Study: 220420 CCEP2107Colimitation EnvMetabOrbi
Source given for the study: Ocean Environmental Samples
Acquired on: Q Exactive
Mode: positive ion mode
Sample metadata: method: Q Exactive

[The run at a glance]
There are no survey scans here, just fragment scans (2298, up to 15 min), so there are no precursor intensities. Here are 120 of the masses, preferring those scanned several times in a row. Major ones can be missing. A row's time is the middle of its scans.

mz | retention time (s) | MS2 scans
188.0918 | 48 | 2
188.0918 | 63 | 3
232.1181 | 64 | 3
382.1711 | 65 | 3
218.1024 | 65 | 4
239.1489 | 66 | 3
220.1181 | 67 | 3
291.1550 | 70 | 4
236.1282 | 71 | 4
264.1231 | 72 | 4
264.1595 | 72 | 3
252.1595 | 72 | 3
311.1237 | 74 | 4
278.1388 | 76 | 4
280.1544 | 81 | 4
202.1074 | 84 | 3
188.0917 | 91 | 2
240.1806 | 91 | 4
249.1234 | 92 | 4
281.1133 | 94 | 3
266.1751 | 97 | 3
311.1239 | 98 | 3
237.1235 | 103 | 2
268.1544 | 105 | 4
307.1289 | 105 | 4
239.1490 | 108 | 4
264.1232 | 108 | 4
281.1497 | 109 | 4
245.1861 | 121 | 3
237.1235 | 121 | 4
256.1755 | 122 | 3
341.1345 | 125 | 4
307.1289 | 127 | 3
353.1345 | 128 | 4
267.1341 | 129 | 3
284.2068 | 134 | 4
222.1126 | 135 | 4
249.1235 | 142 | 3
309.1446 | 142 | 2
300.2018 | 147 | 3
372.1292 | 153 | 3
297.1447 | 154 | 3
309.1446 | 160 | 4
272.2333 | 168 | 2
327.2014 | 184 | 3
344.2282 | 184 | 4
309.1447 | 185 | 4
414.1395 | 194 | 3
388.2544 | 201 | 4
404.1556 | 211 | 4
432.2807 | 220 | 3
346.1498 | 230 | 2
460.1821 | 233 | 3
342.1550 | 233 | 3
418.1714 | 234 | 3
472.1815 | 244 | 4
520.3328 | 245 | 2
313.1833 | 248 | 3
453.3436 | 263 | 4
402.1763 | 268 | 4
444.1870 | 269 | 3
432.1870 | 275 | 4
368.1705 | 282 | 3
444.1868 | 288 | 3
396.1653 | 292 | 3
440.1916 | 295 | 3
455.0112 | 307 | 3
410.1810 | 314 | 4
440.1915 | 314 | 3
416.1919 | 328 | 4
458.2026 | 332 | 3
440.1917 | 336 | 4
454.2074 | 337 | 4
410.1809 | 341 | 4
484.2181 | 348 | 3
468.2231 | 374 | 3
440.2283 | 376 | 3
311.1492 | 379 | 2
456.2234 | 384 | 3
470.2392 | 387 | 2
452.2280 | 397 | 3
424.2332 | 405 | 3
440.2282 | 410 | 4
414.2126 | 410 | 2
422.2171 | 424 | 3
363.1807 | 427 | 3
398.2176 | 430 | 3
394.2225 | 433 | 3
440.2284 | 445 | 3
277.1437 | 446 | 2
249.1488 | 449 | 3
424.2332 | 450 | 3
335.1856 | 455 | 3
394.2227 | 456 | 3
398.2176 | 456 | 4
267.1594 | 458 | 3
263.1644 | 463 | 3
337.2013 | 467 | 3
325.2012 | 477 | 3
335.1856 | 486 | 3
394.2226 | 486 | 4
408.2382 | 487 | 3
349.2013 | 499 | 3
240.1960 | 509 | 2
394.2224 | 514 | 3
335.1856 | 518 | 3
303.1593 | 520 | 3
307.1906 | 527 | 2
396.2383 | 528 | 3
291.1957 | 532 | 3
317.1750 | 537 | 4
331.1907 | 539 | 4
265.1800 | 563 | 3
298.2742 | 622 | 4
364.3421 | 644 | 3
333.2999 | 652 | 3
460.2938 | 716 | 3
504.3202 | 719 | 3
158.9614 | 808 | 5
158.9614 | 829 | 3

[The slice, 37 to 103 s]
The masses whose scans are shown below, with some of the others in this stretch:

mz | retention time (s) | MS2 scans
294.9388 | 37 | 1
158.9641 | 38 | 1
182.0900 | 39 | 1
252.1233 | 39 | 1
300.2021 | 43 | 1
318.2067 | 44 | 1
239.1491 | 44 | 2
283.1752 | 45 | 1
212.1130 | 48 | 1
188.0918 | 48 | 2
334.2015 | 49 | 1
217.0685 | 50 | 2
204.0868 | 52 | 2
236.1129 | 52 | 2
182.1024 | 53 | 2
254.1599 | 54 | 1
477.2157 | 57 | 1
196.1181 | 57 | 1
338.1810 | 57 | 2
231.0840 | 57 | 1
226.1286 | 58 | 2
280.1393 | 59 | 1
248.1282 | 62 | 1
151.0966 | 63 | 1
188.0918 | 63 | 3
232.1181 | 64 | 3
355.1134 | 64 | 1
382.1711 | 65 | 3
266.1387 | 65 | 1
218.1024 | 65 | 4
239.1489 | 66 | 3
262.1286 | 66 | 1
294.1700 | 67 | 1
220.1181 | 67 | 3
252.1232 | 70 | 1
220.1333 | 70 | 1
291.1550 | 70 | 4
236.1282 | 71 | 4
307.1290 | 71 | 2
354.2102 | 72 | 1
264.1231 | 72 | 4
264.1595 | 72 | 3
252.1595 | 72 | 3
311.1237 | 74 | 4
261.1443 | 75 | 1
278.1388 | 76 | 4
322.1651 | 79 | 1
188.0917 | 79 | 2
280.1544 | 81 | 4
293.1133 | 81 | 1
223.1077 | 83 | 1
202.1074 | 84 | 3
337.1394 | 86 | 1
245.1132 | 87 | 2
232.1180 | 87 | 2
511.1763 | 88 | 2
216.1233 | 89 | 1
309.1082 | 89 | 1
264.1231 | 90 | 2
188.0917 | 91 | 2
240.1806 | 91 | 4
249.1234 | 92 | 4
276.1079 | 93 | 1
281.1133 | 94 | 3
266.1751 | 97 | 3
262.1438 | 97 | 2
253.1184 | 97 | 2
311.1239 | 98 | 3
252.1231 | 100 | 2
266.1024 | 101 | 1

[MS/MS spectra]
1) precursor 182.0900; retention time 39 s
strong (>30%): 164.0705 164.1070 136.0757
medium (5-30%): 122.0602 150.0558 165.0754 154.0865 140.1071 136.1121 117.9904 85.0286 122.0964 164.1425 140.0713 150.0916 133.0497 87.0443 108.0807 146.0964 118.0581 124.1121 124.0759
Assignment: Small ions: 87.0443 C4H7O2+, 85.0286 C4H5O2+.

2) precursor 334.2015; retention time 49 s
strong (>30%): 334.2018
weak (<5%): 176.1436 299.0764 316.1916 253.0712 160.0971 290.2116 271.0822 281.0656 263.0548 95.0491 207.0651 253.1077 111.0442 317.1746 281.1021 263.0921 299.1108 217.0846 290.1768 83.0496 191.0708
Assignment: Ion formula C19H28NO4+; adduct and structure open. A better scan would help confirm this. (p = 0.91).
Annotated peaks: 83.0496 C5H7O+; 95.0491 C6H7O+; 111.0442 C6H7O2+; 160.0971 C7H14NO3+; 176.1436 C12H18N+; 191.0708 C11H11O3+; 207.0651 C11H11O4+; 290.2116 C18H28NO2+ (CO2 lost); 316.1916 C19H26NO3+ (H2O lost); 317.1746 C19H25O4+ (NH3 lost); 334.2018 C19H28NO4+ precursor

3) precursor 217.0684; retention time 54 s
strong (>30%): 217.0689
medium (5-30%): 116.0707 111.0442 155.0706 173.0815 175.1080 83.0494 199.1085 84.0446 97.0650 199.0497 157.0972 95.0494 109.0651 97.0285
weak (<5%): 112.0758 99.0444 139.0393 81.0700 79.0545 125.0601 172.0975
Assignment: Small ions: 112.0758 C6H10NO+, 84.0446 C4H6NO+, 79.0545 C6H7+. Possible markers: 84.0446 (glutamate or glutamine fragment).

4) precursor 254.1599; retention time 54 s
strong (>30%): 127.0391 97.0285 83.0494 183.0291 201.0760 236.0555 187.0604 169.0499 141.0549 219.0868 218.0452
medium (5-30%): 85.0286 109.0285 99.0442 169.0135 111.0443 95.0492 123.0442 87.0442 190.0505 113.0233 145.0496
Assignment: Ion formula probably C10H24NO6+. This spectrum alone may not be enough to confirm it. (p = 0.75).
Possible structures for C10H20O6 [M+NH4]+ (probability): 0.10 2-[2-(2-methoxyethoxy)ethoxy]ethyl 2-methoxyacetate, COCCOCCOCCOC(=O)COC; 0.08 methyl 2-[2-[2-(2-methoxyethoxy)ethoxy]ethoxy]acetate, COCCOCCOCCOCC(=O)OC; 0.08 COCCOCCOCCOC(=O)C(C)O (in silico); 0.74 not listed
Annotated peaks: 83.0494 C5H7O+; 85.0286 C4H5O2+; 87.0442 C4H7O2+; 95.0492 C6H7O+; 97.0285 C5H5O2+; 99.0442 C5H7O2+; 109.0285 C6H5O2+; 111.0443 C6H7O2+; 113.0233 C5H5O3+; 123.0442 C7H7O2+; 127.0391 C6H7O3+; 141.0549 C7H9O3+

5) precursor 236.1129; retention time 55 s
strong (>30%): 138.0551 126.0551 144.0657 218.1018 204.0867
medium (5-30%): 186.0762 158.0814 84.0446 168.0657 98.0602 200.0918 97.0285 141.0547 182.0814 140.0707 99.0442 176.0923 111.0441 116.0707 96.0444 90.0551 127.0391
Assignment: [M+H]+ of C9H17NO6; probably Methyl 2-acetamido-2-deoxy-glucopyranoside, COC1OC(CO)C(O)C(O)C1NC(C)=O or a near isomer. (p = 0.77). Class: Organooxygen compounds.
Annotated peaks: 84.0446 C4H6NO+; 90.0551 C3H8NO2+; 96.0444 C5H6NO+; 97.0285 C5H5O2+; 98.0602 C5H8NO+; 99.0442 C5H7O2+; 111.0441 C6H7O2+; 116.0707 C5H10NO2+; 126.0551 C6H8NO2+; 127.0391 C6H7O3+; 138.0551 C7H8NO2+; 140.0707 C7H10NO2+; 141.0547 C7H9O3+; 144.0657 C6H10NO3+ (C3H8O3 lost); 158.0814 C7H12NO3+ (C2H6O3 lost); 168.0657 C8H10NO3+; 176.0923 C7H14NO4+ (C2H4O2 lost); 182.0814 C9H12NO3+ (3 H2O lost); 186.0762 C8H12NO4+; 200.0918 C9H14NO4+ (2 H2O lost); 204.0867 C8H14NO5+ (CH4O lost); 218.1018 C9H16NO5+ (H2O lost)

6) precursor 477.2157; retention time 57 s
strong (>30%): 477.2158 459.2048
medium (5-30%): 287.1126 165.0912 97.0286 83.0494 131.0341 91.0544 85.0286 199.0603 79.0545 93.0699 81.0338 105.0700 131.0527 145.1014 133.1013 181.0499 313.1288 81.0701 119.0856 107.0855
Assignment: Candidate ion formulas, none certain: C22H37O9S+, score 0.34. Precursor loses H2O to 459.2048. Small ions: 165.0912 C10H13O2+, 145.1014 C11H13+, 131.0341 C5H7O4+, 119.0856 C9H11+, 107.0855 C8H11+, 105.0700 C8H9+, 97.0286 C5H5O2+, 93.0699 C7H9+, 91.0544 C7H7+, 85.0286 C4H5O2+, 83.0494 C5H7O+, 81.0701 C6H9+, 81.0338 C5H5O+, 79.0545 C6H7+. Possible markers: 91.0544 (benzyl or tropylium).

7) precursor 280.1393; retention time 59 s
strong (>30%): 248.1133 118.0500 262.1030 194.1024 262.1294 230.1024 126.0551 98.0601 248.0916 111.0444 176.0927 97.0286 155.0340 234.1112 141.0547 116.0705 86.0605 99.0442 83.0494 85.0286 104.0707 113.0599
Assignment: Likely formula C11H21NO7 ([M+H]+, ion C11H22NO7+). (p = 0.85).
Annotated peaks: 83.0494 C5H7O+; 85.0286 C4H5O2+; 86.0605 C4H8NO+; 97.0286 C5H5O2+; 98.0601 C5H8NO+; 99.0442 C5H7O2+; 104.0707 C4H10NO2+; 111.0444 C6H7O2+; 113.0599 C6H9O2+; 116.0705 C5H10NO2+; 118.0500 C4H8NO3+; 126.0551 C6H8NO2+; 141.0547 C7H9O3+; 176.0927 C7H14NO4+; 194.1024 C7H16NO5+ (C4H6O2 lost); 230.1024 C10H16NO5+; 248.1133 C10H18NO6+ (CH4O lost); 262.1294 C11H20NO6+ (H2O lost)

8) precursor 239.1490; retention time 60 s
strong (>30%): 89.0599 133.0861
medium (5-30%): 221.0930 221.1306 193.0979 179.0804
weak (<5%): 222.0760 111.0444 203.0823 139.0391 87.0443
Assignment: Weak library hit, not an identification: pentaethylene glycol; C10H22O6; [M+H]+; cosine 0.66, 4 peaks. Candidate ion formulas, none certain: C10H23O6+, score 0.47. Small ions: 89.0599 C4H9O2+. Possible markers: 89.0599 (polyethylene glycol unit).

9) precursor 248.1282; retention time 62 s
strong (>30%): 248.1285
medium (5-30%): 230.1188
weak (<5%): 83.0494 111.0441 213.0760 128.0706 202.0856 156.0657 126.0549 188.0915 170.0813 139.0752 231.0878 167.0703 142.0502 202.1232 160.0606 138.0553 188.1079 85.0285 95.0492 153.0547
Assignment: Ion formula probably C14H18NO3+. A better scan would help confirm this. (p = 0.82).
Annotated peaks: 83.0494 C5H7O+; 85.0285 C4H5O2+; 95.0492 C6H7O+; 111.0441 C6H7O2+; 126.0549 C6H8NO2+; 128.0706 C6H10NO2+; 138.0553 C7H8NO2+; 139.0752 C8H11O2+; 142.0502 C6H8NO3+; 153.0547 C8H9O3+ (C6H9N lost); 156.0657 C7H10NO3+ (C7H8 lost); 167.0703 C9H11O3+ (C5H7N lost); 170.0813 C8H12NO3+ (C6H6 lost); 188.1079 C12H14NO+ (C2H4O2 lost); 202.0856 C12H12NO2+ (C2H6O lost); 202.1232 C13H16NO+ (CH2O2 lost); 230.1188 C14H16NO2+ (H2O lost); 248.1285 C14H18NO3+ precursor

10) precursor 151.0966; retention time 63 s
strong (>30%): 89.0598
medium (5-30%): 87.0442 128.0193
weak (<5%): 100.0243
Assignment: Likely Triethylene glycol, OCCOCCOCCO (C6H14O4, [M+H]+). (p = 0.80). Class: Organooxygen compounds.
Possible structures for C6H14O4 [M+H]+ (probability): 0.80 Triethylene glycol, OCCOCCOCCO; 0.20 not listed
Annotated peaks: 87.0442 C4H7O2+; 89.0598 C4H9O2+ from *CCOCCO

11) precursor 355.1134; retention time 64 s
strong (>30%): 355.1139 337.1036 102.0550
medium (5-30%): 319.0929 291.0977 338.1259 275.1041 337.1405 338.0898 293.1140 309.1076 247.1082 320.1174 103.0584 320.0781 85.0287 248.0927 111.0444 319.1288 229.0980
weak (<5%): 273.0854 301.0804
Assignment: Likely formula C15H18N2O8 ([M+H]+, ion C15H19N2O8+). (p = 0.84).
Annotated peaks: 85.0287 C4H5O2+; 102.0550 C4H8NO2+; 111.0444 C6H7O2+; 229.0980 C13H13N2O2+; 247.1082 C13H15N2O3+; 248.0927 C13H14NO4+; 291.0977 C14H15N2O5+ (CH2O2 + H2O lost); 293.1140 C14H17N2O5+ (CH2O3 lost); 309.1076 C14H17N2O6+ (CH2O2 lost); 319.0929 C15H15N2O6+ (2 H2O lost); 337.1036 C15H17N2O7+ (H2O lost); 355.1139 C15H19N2O8+ precursor

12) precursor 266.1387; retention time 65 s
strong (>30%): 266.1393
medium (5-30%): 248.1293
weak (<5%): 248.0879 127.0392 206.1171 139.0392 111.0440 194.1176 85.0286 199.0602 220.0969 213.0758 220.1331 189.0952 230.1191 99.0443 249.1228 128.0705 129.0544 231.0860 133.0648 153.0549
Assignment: Ion formula C14H20NO4+; adduct and structure open. (p = 0.99).
Annotated peaks: 85.0286 C4H5O2+; 99.0443 C5H7O2+; 111.0440 C6H7O2+; 127.0392 C6H7O3+; 128.0705 C6H10NO2+; 129.0544 C6H9O3+; 133.0648 C9H9O+; 139.0392 C7H7O3+; 153.0549 C8H9O3+; 194.1176 C11H16NO2+ (C3H4O2 lost); 206.1171 C12H16NO2+ (C2H4O2 lost); 220.0969 C12H14NO3+ (C2H6O lost); 220.1331 C13H18NO2+ (CH2O2 lost); 248.1293 C14H18NO3+ (H2O lost); 266.1393 C14H20NO4+ precursor

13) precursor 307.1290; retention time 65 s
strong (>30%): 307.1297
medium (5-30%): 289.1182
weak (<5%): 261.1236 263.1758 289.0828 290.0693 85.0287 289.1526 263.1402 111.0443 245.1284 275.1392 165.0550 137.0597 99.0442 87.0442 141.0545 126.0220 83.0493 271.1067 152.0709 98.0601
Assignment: Ion formula probably C15H19N2O5+. (p = 0.89).
Annotated peaks: 83.0493 C5H7O+; 85.0287 C4H5O2+; 87.0442 C4H7O2+; 98.0601 C5H8NO+; 99.0442 C5H7O2+; 111.0443 C6H7O2+; 137.0597 C8H9O2+; 141.0545 C7H9O3+; 152.0709 C8H10NO2+; 165.0550 C9H9O3+; 245.1284 C14H17N2O2+ (CH2O3 lost); 261.1236 C14H17N2O3+ (CH2O2 lost); 263.1402 C14H19N2O3+ (CO2 lost); 289.1182 C15H17N2O4+ (H2O lost); 307.1297 C15H19N2O5+ precursor

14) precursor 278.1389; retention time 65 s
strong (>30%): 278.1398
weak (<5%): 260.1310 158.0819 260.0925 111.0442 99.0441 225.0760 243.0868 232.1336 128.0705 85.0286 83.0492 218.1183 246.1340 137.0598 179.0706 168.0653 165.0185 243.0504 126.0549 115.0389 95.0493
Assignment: Likely formula C15H19NO4 ([M+H]+, ion C15H20NO4+). (p = 0.72).
Annotated peaks: 83.0492 C5H7O+; 85.0286 C4H5O2+; 95.0493 C6H7O+; 99.0441 C5H7O2+; 111.0442 C6H7O2+; 115.0389 C5H7O3+; 126.0549 C6H8NO2+; 128.0705 C6H10NO2+; 137.0598 C8H9O2+; 158.0819 C7H12NO3+; 165.0185 C8H5O4+; 168.0653 C8H10NO3+; 179.0706 C10H11O3+ (C5H9NO lost); 218.1183 C13H16NO2+ (C2H4O2 lost); 232.1336 C14H18NO2+ (CH2O2 lost); 278.1398 C15H20NO4+ precursor

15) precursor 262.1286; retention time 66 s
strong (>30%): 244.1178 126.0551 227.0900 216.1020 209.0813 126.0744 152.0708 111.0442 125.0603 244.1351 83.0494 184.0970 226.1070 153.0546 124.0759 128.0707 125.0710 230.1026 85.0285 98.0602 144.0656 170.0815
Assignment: Ion formula probably C11H20NO6+. This spectrum alone may not be enough to confirm it. (p = 0.63).
Annotated peaks: 83.0494 C5H7O+; 85.0285 C4H5O2+; 98.0602 C5H8NO+; 111.0442 C6H7O2+; 124.0759 C7H10NO+; 125.0603 C7H9O2+; 126.0551 C6H8NO2+; 128.0707 C6H10NO2+; 144.0656 C6H10NO3+; 152.0708 C8H10NO2+; 153.0546 C8H9O3+; 170.0815 C8H12NO3+ (C3H8O3 lost); 184.0970 C9H14NO3+ (C2H6O3 lost); 209.0813 C11H13O4+ (2 H2O + NH3 lost); 226.1070 C11H16NO4+ (2 H2O lost); 230.1026 C10H16NO5+ (CH4O lost); 244.1178 C11H18NO5+ (H2O lost)

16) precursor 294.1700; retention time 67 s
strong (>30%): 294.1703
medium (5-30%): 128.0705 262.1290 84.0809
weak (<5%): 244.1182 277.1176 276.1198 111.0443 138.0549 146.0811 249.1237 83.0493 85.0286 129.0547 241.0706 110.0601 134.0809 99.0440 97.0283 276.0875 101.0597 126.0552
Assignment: Ion formula probably C16H24NO4+. (p = 0.80).
Annotated peaks: 83.0493 C5H7O+; 84.0809 C5H10N+; 85.0286 C4H5O2+; 97.0283 C5H5O2+; 99.0440 C5H7O2+; 101.0597 C5H9O2+; 110.0601 C6H8NO+; 111.0443 C6H7O2+; 126.0552 C6H8NO2+; 128.0705 C6H10NO2+; 129.0547 C6H9O3+; 134.0809 C5H12NO3+; 138.0549 C7H8NO2+; 146.0811 C6H12NO3+; 294.1703 C16H24NO4+ precursor

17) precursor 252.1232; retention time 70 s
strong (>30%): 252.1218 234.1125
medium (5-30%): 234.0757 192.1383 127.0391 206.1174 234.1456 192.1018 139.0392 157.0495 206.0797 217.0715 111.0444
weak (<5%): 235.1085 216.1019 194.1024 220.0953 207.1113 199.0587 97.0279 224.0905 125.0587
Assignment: Likely formula C13H17NO4 ([M+H]+, ion C13H18NO4+). (p = 0.83).
Annotated peaks: 97.0279 C5H5O2+; 111.0444 C6H7O2+; 127.0391 C6H7O3+; 139.0392 C7H7O3+; 157.0495 C7H9O4+ (C6H9N lost); 192.1018 C11H14NO2+ (C2H4O2 lost); 206.1174 C12H16NO2+ (CH2O2 lost); 216.1019 C13H14NO2+ (2 H2O lost); 234.1125 C13H16NO3+ (H2O lost); 252.1218 C13H18NO4+ precursor

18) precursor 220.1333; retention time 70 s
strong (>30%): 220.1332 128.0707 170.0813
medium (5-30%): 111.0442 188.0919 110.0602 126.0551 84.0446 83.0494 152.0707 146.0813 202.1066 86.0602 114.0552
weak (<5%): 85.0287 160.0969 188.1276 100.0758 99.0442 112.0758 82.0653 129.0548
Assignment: Likely formula C13H17NO2 ([M+H]+, ion C13H18NO2+). (p = 0.79).
Annotated peaks: 82.0653 C5H8N+; 83.0494 C5H7O+; 84.0446 C4H6NO+; 85.0287 C4H5O2+; 86.0602 C4H8NO+; 99.0442 C5H7O2+; 100.0758 C5H10NO+; 110.0602 C6H8NO+; 111.0442 C6H7O2+; 112.0758 C6H10NO+; 114.0552 C5H8NO2+; 126.0551 C6H8NO2+ (C7H10 lost); 128.0707 C6H10NO2+ (C7H8 lost); 152.0707 C8H10NO2+ (C5H8 lost); 220.1332 C13H18NO2+ precursor

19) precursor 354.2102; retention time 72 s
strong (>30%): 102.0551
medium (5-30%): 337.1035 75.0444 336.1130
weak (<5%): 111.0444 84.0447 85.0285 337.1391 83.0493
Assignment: Candidate ion formulas, none certain: C19H32NO3S+, score 0.49. Small ions: 102.0551 C4H8NO2+, 75.0444 C3H7O2+.

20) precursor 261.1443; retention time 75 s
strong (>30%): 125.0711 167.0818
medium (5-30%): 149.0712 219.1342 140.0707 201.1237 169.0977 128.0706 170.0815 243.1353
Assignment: Likely formula C11H20N2O5 ([M+H]+, ion C11H21N2O5+). (p = 0.91).
Annotated peaks: 125.0711 C6H9N2O+; 128.0706 C6H10NO2+; 140.0707 C7H10NO2+; 149.0712 C8H9N2O+; 167.0818 C8H11N2O2+; 169.0977 C8H13N2O2+ (C3H8O3 lost); 170.0815 C8H12NO3+ (C3H9NO2 lost); 201.1237 C9H17N2O3+ (C2H4O2 lost); 219.1342 C9H19N2O4+ (C2H2O lost)

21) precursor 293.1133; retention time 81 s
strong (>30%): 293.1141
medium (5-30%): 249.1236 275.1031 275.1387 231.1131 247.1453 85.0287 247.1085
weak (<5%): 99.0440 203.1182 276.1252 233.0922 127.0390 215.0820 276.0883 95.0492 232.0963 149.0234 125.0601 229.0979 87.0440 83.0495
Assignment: Ion formula C14H17N2O5+; adduct and structure open. (p = 0.99).
Annotated peaks: 83.0495 C5H7O+; 85.0287 C4H5O2+; 87.0440 C4H7O2+; 95.0492 C6H7O+; 99.0440 C5H7O2+; 125.0601 C7H9O2+; 127.0390 C6H7O3+; 149.0234 C8H5O3+; 203.1182 C12H15N2O+ (C2H2O4 lost); 215.0820 C12H11N2O2+ (C2H6O3 lost); 229.0979 C13H13N2O2+ (CH2O2 + H2O lost); 231.1131 C13H15N2O2+ (CH2O3 lost); 232.0963 C13H14NO3+ (CH3NO2 lost); 233.0922 C12H13N2O3+ (C2H4O2 lost); 247.1085 C13H15N2O3+ (CH2O2 lost); 249.1236 C13H17N2O3+ (CO2 lost); 275.1031 C14H15N2O4+ (H2O lost); 293.1141 C14H17N2O5+ precursor

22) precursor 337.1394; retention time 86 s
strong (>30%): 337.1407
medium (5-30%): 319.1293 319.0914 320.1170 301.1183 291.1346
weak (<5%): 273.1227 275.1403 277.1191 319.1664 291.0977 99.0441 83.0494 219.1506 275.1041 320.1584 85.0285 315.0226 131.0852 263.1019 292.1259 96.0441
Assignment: Ion formula probably C16H21N2O6+. A better scan would help confirm this. (p = 0.72).
Annotated peaks: 83.0494 C5H7O+; 85.0285 C4H5O2+; 96.0441 C5H6NO+; 99.0441 C5H7O2+; 131.0852 C10H11+; 275.1403 C15H19N2O3+ (CH2O3 lost); 277.1191 C14H17N2O4+ (C2H4O2 lost); 291.0977 C14H15N2O5+ (C2H6O lost); 291.1346 C15H19N2O4+ (CH2O2 lost); 301.1183 C16H17N2O4+ (2 H2O lost); 319.1293 C16H19N2O5+ (H2O lost); 337.1407 C16H21N2O6+ precursor

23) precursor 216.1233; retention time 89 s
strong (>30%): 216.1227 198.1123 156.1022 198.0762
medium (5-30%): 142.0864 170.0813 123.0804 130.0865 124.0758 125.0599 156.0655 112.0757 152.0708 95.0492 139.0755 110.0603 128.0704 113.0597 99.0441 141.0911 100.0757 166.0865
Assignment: Likely formula C10H17NO4 ([M+H]+, ion C10H18NO4+). (p = 0.86).
Annotated peaks: 95.0492 C6H7O+; 99.0441 C5H7O2+; 100.0757 C5H10NO+; 110.0603 C6H8NO+; 112.0757 C6H10NO+; 113.0597 C6H9O2+; 123.0804 C8H11O+ (C2H7NO3 lost); 124.0758 C7H10NO+ (C3H8O3 lost); 125.0599 C7H9O2+ (C3H9NO2 lost); 128.0704 C6H10NO2+ (C4H8O2 lost); 130.0865 C6H12NO2+ (C4H6O2 lost); 139.0755 C8H11O2+ (C2H7NO2 lost); 141.0911 C8H13O2+ (C2H5NO2 lost); 142.0864 C7H12NO2+ (C3H6O2 lost); 152.0708 C8H10NO2+; 156.0655 C7H10NO3+ (C3H8O lost); 156.1022 C8H14NO2+ (C2H4O2 lost); 166.0865 C9H12NO2+; 170.0813 C8H12NO3+ (C2H6O lost); 198.1123 C10H16NO3+ (H2O lost); 216.1227 C10H18NO4+ precursor

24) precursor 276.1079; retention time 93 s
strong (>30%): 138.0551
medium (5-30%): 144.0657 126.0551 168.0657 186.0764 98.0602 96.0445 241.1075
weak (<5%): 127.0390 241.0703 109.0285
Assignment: Ion formula C11H18NO7+; adduct and structure open. (p = 1.00). Class: Organooxygen compounds.
Annotated peaks: 96.0445 C5H6NO+; 98.0602 C5H8NO+; 109.0285 C6H5O2+; 126.0551 C6H8NO2+; 127.0390 C6H7O3+; 138.0551 C7H8NO2+; 144.0657 C6H10NO3+; 168.0657 C8H10NO3+; 186.0764 C8H12NO4+ (C3H6O3 lost); 241.0703 C11H13O6+ (H2O + NH3 lost)

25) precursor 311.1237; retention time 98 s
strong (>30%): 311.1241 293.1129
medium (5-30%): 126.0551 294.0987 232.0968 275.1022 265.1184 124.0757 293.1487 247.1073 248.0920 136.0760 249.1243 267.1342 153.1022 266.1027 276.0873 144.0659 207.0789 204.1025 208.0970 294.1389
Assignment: Likely formula C14H18N2O6 ([M+H]+, ion C14H19N2O6+). (p = 0.74). Class: Carboxylic acids and derivatives.
Annotated peaks: 124.0757 C7H10NO+; 126.0551 C6H8NO2+; 136.0760 C8H10NO+; 144.0659 C6H10NO3+; 153.1022 C8H13N2O+; 204.1025 C12H14NO2+; 208.0970 C11H14NO3+; 232.0968 C13H14NO3+ (CH5NO3 lost); 247.1073 C13H15N2O3+ (CH2O2 + H2O lost); 248.0920 C13H14NO4+ (CH5NO2 lost); 249.1243 C13H17N2O3+ (CH2O3 lost); 265.1184 C13H17N2O4+ (CH2O2 lost); 266.1027 C13H16NO5+ (CH3NO lost); 267.1342 C13H19N2O4+ (CO2 lost); 275.1022 C14H15N2O4+ (2 H2O lost); 276.0873 C14H14NO5+ (H2O + NH3 lost); 293.1129 C14H17N2O5+ (H2O lost); 311.1241 C14H19N2O6+ precursor

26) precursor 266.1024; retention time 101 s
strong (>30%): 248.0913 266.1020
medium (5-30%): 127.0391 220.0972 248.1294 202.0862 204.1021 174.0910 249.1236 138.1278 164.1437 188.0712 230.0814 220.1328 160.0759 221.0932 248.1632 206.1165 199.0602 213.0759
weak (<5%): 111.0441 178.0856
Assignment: Ion formula C13H16NO5+; adduct and structure open. (p = 1.00).
Annotated peaks: 111.0441 C6H7O2+; 127.0391 C6H7O3+; 160.0759 C10H10NO+; 174.0910 C11H12NO+ (C2H4O4 lost); 178.0856 C10H12NO2+ (C3H4O3 lost); 188.0712 C11H10NO2+ (C2H6O3 lost); 199.0602 C9H11O5+ (C4H5N lost); 202.0862 C12H12NO2+ (CH2O2 + H2O lost); 204.1021 C12H14NO2+ (CH2O3 lost); 213.0759 C10H13O5+ (C3H3N lost); 220.0972 C12H14NO3+ (CH2O2 lost); 230.0814 C13H12NO3+ (2 H2O lost); 248.0913 C13H14NO4+ (H2O lost); 266.1020 C13H16NO5+ precursor

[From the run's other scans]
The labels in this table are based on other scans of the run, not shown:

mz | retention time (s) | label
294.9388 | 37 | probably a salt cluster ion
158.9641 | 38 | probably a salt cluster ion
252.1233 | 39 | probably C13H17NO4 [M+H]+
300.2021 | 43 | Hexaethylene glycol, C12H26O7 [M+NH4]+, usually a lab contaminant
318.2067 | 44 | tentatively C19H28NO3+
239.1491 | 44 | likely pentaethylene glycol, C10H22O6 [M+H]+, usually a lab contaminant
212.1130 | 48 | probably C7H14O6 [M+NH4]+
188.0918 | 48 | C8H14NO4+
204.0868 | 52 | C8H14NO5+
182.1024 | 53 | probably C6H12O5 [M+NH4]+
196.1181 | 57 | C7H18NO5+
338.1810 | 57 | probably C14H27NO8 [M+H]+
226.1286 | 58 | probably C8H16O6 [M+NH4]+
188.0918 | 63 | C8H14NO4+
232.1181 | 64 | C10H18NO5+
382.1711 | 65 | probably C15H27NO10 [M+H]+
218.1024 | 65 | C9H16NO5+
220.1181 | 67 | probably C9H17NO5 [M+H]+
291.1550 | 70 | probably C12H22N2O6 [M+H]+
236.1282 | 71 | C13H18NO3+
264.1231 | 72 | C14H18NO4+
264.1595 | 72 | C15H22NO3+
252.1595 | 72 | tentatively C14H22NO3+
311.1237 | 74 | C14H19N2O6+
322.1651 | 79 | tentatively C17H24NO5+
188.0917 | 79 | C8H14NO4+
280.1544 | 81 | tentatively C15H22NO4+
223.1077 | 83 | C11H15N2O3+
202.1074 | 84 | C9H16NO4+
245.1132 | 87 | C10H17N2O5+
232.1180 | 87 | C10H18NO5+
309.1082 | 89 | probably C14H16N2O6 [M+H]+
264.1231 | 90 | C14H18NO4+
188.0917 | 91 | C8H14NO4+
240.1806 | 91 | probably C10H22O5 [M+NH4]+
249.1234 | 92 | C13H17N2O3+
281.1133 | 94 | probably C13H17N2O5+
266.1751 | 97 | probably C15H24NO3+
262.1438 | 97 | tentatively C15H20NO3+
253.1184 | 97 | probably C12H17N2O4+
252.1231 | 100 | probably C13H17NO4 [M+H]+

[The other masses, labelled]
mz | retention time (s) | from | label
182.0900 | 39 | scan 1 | not assigned
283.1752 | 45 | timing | probably [M+H]+ of the molecule that gives 300.2021 (Hexaethylene glycol), usually a lab contaminant
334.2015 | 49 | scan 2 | probably C19H28NO4+
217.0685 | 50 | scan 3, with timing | probably [M+Na]+ of the molecule that gives 212.1130 (C7H14O6)
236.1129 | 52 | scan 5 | likely Methyl 2-acetamido-2-deoxy-glucopyranoside or an isomer, C9H17NO6 [M+H]+
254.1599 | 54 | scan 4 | tentatively C10H24NO6+
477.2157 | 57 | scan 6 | not assigned
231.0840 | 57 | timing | probably [M+Na]+ of the molecule that gives 226.1286 (C8H16O6)
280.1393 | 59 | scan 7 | probably C11H21NO7 [M+H]+
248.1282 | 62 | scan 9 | tentatively C14H18NO3+
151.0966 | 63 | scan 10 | likely Triethylene glycol, C6H14O4 [M+H]+, usually a lab contaminant
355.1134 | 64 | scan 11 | probably C15H18N2O8 [M+H]+
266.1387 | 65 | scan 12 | C14H20NO4+
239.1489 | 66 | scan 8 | not assigned
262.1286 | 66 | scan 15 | tentatively C11H20NO6+
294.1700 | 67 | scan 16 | tentatively C16H24NO4+
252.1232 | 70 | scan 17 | probably C13H17NO4 [M+H]+
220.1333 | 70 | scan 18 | probably C13H17NO2 [M+H]+
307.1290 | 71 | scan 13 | tentatively C15H19N2O5+
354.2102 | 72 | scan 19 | not assigned
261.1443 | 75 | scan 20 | probably C11H20N2O5 [M+H]+
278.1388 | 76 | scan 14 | probably C15H19NO4 [M+H]+
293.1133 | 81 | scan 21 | C14H17N2O5+
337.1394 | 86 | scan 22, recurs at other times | tentatively C16H21N2O6+ (perhaps background, or a peak's tail)
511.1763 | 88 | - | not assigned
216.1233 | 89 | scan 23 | probably C10H17NO4 [M+H]+
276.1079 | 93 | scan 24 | C11H18NO7+
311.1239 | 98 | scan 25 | probably C14H18N2O6 [M+H]+
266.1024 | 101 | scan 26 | C13H16NO5+

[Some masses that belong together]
- At 43 s, 2 masses probably come from one molecule, Hexaethylene glycol (C12H26O7), usually a lab contaminant: 300.2021 [M+NH4]+ and 283.1752 [M+H]+.
- At 48 s, 2 masses probably come from one molecule, C7H14O6: 212.1130 [M+NH4]+ and 217.0685 [M+Na]+.
- At 58 s, 2 masses probably come from one molecule, C8H16O6: 226.1286 [M+NH4]+ and 231.0840 [M+Na]+.